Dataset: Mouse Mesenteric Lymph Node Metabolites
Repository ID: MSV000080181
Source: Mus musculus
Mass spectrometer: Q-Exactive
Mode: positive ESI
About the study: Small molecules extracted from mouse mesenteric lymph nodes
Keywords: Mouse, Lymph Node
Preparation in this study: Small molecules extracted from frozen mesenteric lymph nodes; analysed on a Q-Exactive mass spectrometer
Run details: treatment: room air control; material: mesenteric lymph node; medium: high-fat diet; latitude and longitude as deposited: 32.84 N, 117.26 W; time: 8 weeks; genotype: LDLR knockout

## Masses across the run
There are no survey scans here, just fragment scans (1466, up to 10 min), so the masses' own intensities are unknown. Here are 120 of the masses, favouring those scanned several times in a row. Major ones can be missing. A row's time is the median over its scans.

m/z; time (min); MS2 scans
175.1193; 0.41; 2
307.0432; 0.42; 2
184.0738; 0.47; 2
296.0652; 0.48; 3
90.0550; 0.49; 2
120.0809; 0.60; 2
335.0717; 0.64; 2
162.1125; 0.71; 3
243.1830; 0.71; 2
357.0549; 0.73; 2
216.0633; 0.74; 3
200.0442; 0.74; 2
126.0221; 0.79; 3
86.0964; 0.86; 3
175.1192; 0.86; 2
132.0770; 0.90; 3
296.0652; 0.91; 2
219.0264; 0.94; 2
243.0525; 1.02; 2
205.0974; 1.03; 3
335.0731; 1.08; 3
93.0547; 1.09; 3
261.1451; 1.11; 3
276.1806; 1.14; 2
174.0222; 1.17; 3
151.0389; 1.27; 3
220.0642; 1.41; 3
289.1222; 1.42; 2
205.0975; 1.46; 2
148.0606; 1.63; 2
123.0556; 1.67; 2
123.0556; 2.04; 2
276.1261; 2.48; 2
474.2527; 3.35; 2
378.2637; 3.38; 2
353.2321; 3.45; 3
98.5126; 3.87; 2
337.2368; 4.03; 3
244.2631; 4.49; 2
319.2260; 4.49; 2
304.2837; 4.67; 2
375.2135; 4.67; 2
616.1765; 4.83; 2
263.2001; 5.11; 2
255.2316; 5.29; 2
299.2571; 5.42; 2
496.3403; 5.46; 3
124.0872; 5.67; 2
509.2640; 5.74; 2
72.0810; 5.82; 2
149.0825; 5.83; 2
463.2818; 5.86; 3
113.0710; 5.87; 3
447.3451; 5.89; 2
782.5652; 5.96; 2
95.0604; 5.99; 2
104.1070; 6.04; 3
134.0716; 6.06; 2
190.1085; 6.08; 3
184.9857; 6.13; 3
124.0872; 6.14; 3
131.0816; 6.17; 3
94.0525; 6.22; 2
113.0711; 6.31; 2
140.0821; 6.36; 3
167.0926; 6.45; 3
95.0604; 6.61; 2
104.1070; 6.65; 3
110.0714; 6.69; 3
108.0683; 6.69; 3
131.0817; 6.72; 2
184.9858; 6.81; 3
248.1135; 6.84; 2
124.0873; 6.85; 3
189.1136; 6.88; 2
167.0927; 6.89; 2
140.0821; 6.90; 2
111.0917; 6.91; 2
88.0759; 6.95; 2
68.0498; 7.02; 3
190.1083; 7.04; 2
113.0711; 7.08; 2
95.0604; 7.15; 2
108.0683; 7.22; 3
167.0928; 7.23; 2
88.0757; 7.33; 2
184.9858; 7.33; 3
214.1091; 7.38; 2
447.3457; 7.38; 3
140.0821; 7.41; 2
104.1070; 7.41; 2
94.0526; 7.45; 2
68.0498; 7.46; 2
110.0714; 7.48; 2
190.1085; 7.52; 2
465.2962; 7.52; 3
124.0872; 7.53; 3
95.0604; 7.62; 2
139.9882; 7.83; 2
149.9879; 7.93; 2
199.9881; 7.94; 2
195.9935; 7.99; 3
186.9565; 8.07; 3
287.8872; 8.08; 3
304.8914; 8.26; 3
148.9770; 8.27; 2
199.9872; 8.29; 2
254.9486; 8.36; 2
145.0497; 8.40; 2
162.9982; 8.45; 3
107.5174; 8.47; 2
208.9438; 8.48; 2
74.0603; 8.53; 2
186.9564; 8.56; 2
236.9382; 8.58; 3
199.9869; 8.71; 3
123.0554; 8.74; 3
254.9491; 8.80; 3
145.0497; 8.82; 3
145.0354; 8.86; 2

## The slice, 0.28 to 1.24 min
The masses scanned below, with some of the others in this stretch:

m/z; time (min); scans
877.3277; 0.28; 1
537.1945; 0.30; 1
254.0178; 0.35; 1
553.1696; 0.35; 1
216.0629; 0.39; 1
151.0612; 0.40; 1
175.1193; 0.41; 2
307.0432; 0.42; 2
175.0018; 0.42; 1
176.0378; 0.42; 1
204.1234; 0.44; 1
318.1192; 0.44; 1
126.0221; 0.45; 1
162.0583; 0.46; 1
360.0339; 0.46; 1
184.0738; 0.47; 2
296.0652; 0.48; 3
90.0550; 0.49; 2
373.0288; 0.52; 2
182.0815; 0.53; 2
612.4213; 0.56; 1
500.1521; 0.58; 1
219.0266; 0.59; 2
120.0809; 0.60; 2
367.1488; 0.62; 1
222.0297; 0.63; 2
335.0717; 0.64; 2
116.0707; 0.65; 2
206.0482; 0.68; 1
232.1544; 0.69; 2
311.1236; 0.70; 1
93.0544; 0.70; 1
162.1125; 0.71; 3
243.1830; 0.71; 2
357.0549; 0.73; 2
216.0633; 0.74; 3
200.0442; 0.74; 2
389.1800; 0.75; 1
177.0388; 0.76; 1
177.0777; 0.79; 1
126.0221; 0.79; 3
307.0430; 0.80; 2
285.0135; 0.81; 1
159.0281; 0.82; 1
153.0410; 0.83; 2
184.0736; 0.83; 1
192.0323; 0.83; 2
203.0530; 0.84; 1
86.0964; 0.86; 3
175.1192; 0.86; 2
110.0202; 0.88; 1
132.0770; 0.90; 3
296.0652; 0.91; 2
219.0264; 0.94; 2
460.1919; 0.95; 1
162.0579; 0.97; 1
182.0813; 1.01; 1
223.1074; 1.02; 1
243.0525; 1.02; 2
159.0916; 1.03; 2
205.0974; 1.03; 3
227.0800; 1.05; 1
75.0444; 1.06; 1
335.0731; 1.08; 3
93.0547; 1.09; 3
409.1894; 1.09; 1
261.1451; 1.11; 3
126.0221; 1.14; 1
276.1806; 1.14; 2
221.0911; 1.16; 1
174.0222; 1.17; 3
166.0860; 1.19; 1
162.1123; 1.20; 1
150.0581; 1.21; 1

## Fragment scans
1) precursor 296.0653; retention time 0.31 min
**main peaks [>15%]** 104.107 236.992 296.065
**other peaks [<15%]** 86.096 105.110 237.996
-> [M+K]+ of C8H20NO6P; probably Glycero-3-phosphocholine, C[N+](C)(C)CCOP(=O)([O-])OCC(O)CO or a near isomer. Confidence 0.87. Likely class: Glycerophospholipids.
Peaks: 86.096 C5H12N+; 104.107 C5H14NO+; 236.992 C5H11KO6P+; 296.065 precursor
Chance of each structure for C8H20NO6P [M+K]+: Glycero-3-phosphocholine, C[N+](C)(C)CCOP(=O)([O-])OCC(O)CO, p=0.43; other, p=0.57

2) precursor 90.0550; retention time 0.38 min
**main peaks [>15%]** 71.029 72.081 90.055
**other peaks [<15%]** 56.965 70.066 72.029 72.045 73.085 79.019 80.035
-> Ion formula C3H8NO2+; adduct and structure open. Possibly formed in the source.

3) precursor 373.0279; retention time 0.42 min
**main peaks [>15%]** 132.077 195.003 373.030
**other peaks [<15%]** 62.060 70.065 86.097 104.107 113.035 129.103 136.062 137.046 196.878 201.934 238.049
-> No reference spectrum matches. Candidate ion formulas, none certain: C6H16N4NaO9P2+ 0.16; C12H13N4O6S2+ 0.12. Small ions: 104.107 C5H14NO+, 86.097 C5H12N+, 70.065 C4H8N+, 62.060 C2H8NO+. Possible markers: 104.107 (choline), 86.097 (leucine or isoleucine immonium), 70.065 (proline immonium).

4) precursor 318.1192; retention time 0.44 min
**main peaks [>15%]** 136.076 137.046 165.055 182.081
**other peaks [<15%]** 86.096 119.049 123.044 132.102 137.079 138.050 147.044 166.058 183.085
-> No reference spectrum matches. No confident formula.

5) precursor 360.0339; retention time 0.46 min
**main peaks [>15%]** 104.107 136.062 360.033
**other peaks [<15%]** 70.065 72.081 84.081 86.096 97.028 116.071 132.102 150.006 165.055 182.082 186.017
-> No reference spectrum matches. No confident formula. Small ions: 116.071 C5H10NO2+, 104.107 C5H14NO+, 86.096 C5H12N+, 72.081 C4H10N+, 70.065 C4H8N+. Possible markers: 104.107 (choline).

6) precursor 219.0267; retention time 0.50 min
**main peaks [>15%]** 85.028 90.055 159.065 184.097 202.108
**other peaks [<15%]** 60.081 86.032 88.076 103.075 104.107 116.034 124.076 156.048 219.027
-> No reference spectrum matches. No confident formula. Small ions: 116.034 C4H6NO3+, 90.055 C3H8NO2+, 85.028 C4H5O2+. Possible markers: 85.028 (the acylcarnitine marker).

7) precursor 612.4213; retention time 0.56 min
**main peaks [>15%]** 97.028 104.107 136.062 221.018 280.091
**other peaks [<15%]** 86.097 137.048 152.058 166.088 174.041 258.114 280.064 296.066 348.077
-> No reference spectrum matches. No confident formula. Small ions: 104.107 C5H14NO+, 86.097 C5H12N+. Possible markers: 104.107 (choline).

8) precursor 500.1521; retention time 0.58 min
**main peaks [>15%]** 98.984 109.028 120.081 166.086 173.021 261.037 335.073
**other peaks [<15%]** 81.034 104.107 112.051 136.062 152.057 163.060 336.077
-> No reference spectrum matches. Candidate ion formulas, none certain: C23H27NNaO10+ 0.13. Small ions: 120.081 C8H10N+, 104.107 C5H14NO+. Possible markers: 120.081 (phenylalanine immonium).

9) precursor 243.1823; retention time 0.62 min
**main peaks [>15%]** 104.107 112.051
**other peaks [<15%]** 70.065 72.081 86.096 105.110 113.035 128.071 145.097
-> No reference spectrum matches. Candidate ion formulas, none certain: C11H23N4O2+ 0.26. Small ions: 104.107 C5H14NO+. Possible markers: 104.107 (choline).

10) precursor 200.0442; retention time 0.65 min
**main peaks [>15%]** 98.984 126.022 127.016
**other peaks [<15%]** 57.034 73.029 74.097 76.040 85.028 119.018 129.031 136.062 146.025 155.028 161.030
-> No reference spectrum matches. No confident formula. Small ions: 76.040 C2H6NO2+.

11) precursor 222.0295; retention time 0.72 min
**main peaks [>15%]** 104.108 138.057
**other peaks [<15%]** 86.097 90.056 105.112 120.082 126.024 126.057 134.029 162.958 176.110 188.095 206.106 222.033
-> Ion formula probably C5H14KNO4P+. A better scan would help confirm this. Confidence 0.85.
Peaks: 86.097 C5H12N+; 104.108 C5H14NO+
Chance of each structure for C5H14NO4P [M+K]+: Phosphocholine, C[N+](C)(C)CCOP(=O)([O-])O, p=0.12; other, p=0.88

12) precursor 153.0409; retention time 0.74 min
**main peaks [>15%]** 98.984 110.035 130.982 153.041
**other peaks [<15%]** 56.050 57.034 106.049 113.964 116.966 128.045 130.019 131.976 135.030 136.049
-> Ion C5H5N4O2+, likely [M+H]+ of C5H4N4O2; structure open.

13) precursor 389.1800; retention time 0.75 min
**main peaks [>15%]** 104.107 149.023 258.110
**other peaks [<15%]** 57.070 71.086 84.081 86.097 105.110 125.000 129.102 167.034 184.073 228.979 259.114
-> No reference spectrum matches. No confident formula. Small ions: 104.107 C5H14NO+, 86.097 C5H12N+, 71.086 C5H11+. Possible markers: 104.107 (choline).

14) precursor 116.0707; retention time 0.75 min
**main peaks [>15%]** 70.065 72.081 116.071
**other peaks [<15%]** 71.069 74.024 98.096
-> Ion formula C5H10NO2+; adduct and structure open. Confidence 1.00. Likely class: Carboxylic acids and derivatives. Possibly formed in the source.
Peaks: 70.065 C4H8N+; 72.081 C4H10N+; 74.024 C2H4NO2+; 116.071 precursor

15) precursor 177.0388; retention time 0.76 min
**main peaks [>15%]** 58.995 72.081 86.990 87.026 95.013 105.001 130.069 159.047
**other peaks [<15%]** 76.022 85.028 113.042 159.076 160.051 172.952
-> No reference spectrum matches. No confident formula. Small ions: 85.028 C4H5O2+.

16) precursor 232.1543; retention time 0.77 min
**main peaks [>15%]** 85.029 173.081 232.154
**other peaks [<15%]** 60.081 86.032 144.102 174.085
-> CAR 4:0, C11H21NO4, [M+H]+ (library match).
Peaks: 60.081 C3H10N+; 85.029 C4H5O2+; 144.102 C7H14NO2+; 173.081 C8H13O4+; 232.154 precursor

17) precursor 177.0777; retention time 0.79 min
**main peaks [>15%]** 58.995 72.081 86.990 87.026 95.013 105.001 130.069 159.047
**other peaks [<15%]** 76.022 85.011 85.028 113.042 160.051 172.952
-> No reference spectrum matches. No confident formula. Small ions: 85.028 C4H5O2+, 72.081 C4H10N+.

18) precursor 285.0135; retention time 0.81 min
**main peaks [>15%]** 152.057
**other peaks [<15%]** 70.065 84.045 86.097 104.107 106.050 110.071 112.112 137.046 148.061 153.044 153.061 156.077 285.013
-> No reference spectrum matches. No confident formula. Small ions: 106.050 C3H8NO3+.

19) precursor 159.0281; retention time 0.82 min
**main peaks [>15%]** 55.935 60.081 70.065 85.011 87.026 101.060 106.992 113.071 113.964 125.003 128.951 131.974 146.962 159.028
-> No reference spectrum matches. No confident formula.

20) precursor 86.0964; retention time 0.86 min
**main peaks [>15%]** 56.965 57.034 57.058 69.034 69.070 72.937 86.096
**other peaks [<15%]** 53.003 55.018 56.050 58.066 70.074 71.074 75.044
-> Ion C5H12N+, likely [M+H]+ of C5H11N; structure open.

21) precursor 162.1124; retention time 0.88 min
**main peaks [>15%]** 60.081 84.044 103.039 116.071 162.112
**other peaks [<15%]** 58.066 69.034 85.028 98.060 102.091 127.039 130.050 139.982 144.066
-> Ion formula C7H16NO3+; adduct and structure open. Confidence 1.00.
Peaks: 58.066 C3H8N+; 60.081 C3H10N+; 69.034 C4H5O+; 84.044 C4H6NO+; 85.028 C4H5O2+; 98.060 C5H8NO+; 102.091 C5H12NO+; 103.039 C4H7O3+; 116.071 C5H10NO2+; 162.112 precursor

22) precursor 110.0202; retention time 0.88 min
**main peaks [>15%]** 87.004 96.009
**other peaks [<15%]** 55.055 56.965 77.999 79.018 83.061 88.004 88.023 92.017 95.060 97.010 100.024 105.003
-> Likely inorganic or metal-containing ion. Confidence 0.91.

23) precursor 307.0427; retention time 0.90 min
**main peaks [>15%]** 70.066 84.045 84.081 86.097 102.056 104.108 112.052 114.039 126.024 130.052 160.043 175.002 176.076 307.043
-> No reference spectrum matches. No confident formula. Neutral losses: C5H8O4 to 175.002. Small ions: 104.108 C5H14NO+, 102.056 C4H8NO2+, 86.097 C5H12N+, 84.081 C5H10N+, 84.045 C4H6NO+, 70.066 C4H8N+. Possible markers: 104.108 (choline), 84.081 (lysine or pipecolate immonium), 84.045 (glutamate or glutamine fragment).

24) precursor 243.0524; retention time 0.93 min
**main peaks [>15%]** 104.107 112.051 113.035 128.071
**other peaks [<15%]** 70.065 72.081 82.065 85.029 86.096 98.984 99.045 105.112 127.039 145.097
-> Ion formula C11H12KN2O2+; adduct and structure open. This ion alone may not settle the call.

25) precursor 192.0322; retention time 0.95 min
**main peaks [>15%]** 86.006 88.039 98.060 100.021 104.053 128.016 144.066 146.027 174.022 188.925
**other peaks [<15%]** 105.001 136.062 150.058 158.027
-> Ion C6H10NO4S+, likely [M+H]+ of C6H9NO4S; structure open. Confidence 0.70.
Peaks: 86.006 C3H4NS+; 88.039 C3H6NO2+; 98.060 C5H8NO+; 100.021 C4H6NS+; 104.053 C4H10NS+; 105.001 C3H5O2S+; 128.016 C5H6NOS+; 144.066 C6H10NO3+; 146.027 C5H8NO2S+; 174.022 C6H8NO3S+
Chance of each structure for C6H9NO4S [M+H]+: 2-(carboxymethyl)-1,3-thiazolidine-4-carboxylic acid, O=C(O)CC1NC(C(=O)O)CS1, p=0.15; other, p=0.85

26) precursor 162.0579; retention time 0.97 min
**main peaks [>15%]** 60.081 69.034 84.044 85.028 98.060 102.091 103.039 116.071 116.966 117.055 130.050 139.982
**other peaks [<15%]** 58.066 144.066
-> Ion formula probably C6H12NO2S+. Confidence 0.54.
Peaks: 58.066 C3H8N+; 60.081 C3H10N+; 69.034 C4H5O+; 84.044 C4H6NO+; 85.028 C4H5O2+; 98.060 C5H8NO+; 102.091 C5H12NO+; 116.071 C5H10NO2+

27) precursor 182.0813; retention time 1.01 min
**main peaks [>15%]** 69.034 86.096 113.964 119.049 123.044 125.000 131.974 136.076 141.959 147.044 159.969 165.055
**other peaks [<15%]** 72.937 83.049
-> Ion formula C9H12NO3+; adduct and structure open.

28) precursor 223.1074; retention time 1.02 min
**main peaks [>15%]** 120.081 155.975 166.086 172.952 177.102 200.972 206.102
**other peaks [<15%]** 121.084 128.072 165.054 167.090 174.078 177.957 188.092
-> [M+H]+ of C11H14N2O3; probably Glycyl-phenylalanine, NCC(=O)NC(Cc1ccccc1)C(=O)O or a near isomer. Confidence 0.82.
Peaks: 120.081 C8H10N+; 165.054 C9H9O3+; 166.086 C9H12NO2+; 177.102 C10H13N2O+

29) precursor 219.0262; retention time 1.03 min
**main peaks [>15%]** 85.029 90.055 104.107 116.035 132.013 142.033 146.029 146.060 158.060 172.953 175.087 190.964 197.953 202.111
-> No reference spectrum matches. No confident formula. Small ions: 90.055 C3H8NO2+, 85.029 C4H5O2+.

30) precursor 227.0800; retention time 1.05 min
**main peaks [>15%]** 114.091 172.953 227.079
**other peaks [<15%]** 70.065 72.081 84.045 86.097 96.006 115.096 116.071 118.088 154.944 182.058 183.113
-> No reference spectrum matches. Candidate ion formulas, none certain: C6H16N2O5P+ 0.10. Small ions: 116.071 C5H10NO2+, 86.097 C5H12N+, 84.045 C4H6NO+, 72.081 C4H10N+, 70.065 C4H8N+.

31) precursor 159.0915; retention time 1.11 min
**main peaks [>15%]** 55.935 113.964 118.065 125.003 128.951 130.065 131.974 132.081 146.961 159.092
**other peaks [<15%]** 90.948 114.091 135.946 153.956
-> Ion formula C10H11N2+; adduct and structure open.

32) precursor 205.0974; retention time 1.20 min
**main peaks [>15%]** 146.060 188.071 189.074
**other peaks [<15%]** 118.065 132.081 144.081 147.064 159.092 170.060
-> [M+H]+, C11H12N2O2, c12ccccc1[nH]cc2CC(N)C(=O)O, Tryptophan [level 2] The spectrum does not separate it from O=C(O)CNCc1c[nH]c2ccccc12.
Peaks: 118.065 C8H8N+; 132.081 C9H10N+; 144.081 C10H10N+; 146.060 C9H8NO+; 159.092 C10H11N2+; 170.060 C11H8NO+; 188.071 C11H10NO2+

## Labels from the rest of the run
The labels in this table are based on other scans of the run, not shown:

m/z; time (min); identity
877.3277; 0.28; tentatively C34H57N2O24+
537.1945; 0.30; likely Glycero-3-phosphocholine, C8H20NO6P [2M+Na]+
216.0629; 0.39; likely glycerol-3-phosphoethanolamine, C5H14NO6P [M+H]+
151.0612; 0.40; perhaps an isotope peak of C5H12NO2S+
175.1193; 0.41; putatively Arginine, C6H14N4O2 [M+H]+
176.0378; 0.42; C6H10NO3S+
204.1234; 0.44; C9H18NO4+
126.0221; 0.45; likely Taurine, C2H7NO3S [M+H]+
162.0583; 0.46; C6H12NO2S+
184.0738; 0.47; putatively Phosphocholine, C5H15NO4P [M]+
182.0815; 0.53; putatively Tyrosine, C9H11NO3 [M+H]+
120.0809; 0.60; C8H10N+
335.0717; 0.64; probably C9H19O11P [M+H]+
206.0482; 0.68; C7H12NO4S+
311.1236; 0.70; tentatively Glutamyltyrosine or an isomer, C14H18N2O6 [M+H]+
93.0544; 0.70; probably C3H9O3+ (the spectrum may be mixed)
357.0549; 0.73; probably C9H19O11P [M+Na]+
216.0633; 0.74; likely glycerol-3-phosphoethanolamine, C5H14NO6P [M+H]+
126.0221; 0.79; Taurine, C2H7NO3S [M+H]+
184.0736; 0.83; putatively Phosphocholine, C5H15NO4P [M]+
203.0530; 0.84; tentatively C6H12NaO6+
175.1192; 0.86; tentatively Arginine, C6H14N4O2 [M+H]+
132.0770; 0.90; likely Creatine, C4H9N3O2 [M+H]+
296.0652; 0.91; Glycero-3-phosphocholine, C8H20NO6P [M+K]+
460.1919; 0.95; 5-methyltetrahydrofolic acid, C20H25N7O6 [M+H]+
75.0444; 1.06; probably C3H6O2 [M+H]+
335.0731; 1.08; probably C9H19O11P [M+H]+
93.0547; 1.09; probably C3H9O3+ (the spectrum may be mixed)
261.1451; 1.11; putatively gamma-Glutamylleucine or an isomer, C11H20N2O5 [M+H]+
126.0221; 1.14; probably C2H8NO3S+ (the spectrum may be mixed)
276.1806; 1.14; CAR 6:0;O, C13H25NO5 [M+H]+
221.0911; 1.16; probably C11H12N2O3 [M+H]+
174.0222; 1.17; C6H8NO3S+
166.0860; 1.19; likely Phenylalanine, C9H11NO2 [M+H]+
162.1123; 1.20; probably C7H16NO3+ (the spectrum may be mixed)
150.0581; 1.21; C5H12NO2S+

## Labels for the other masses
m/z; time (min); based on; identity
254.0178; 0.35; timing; probably [M+K]+ of the molecule that gives 216.0629 (likely glycerol-3-phosphoethanolamine)
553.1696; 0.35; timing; probably [2M+K]+ of the molecule that gives 537.1945 (likely Glycero-3-phosphocholine)
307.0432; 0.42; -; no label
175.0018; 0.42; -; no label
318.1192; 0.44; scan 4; no label
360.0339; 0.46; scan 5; no label
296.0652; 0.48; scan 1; likely Glycero-3-phosphocholine or an isomer, C8H20NO6P [M+K]+
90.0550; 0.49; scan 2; probably C3H8NO2+
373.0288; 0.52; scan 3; no label
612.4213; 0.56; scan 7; no label
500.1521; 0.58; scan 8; no label
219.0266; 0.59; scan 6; no label
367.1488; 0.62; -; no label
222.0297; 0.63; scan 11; tentatively C5H14KNO4P+
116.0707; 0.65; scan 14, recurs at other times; C5H10NO2+ (perhaps background, or a peak's tail)
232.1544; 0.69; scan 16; putatively CAR 4:0, C11H21NO4 [M+H]+
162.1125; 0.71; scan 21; C7H16NO3+
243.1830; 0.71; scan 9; no label
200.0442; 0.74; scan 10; no label
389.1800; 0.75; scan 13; no label
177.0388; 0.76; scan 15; no label
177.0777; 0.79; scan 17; no label
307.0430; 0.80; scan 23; no label
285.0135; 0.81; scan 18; no label
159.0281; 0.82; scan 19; no label
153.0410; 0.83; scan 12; probably C5H4N4O2 [M+H]+
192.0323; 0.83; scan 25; probably C6H9NO4S [M+H]+
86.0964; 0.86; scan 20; probably C5H11N [M+H]+
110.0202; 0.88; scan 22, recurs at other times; probably an inorganic or metal-containing ion (perhaps background, or a peak's tail)
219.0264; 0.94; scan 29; no label
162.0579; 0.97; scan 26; tentatively C6H12NO2S+
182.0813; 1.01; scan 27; probably C9H12NO3+
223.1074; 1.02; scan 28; likely Glycyl-phenylalanine or an isomer, C11H14N2O3 [M+H]+
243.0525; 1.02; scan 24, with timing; probably [M+K]+ of the molecule that gives 205.0974 (putatively Tryptophan or an isomer)
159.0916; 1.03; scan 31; probably C10H11N2+
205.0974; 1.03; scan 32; putatively Tryptophan or an isomer, C11H12N2O2 [M+H]+
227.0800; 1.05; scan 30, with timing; probably [M+Na]+ of the molecule that gives 205.0974 (putatively Tryptophan or an isomer)
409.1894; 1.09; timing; probably [2M+H]+ of the molecule that gives 205.0974 (putatively Tryptophan or an isomer)

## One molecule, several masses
- At 0.30 min, 2 masses probably come from one molecule, likely Glycero-3-phosphocholine (C8H20NO6P): 537.1945 [2M+Na]+ and 553.1696 [2M+K]+.
- At 0.39 min, 2 masses probably come from one molecule, likely glycerol-3-phosphoethanolamine (C5H14NO6P): 216.0629 [M+H]+ and 254.0178 [M+K]+.
- At 1.03 min, 4 masses probably come from one molecule, putatively Tryptophan or an isomer (C11H12N2O2): 205.0974 [M+H]+, 227.0800 [M+Na]+, 243.0525 [M+K]+ and 409.1894 [2M+H]+.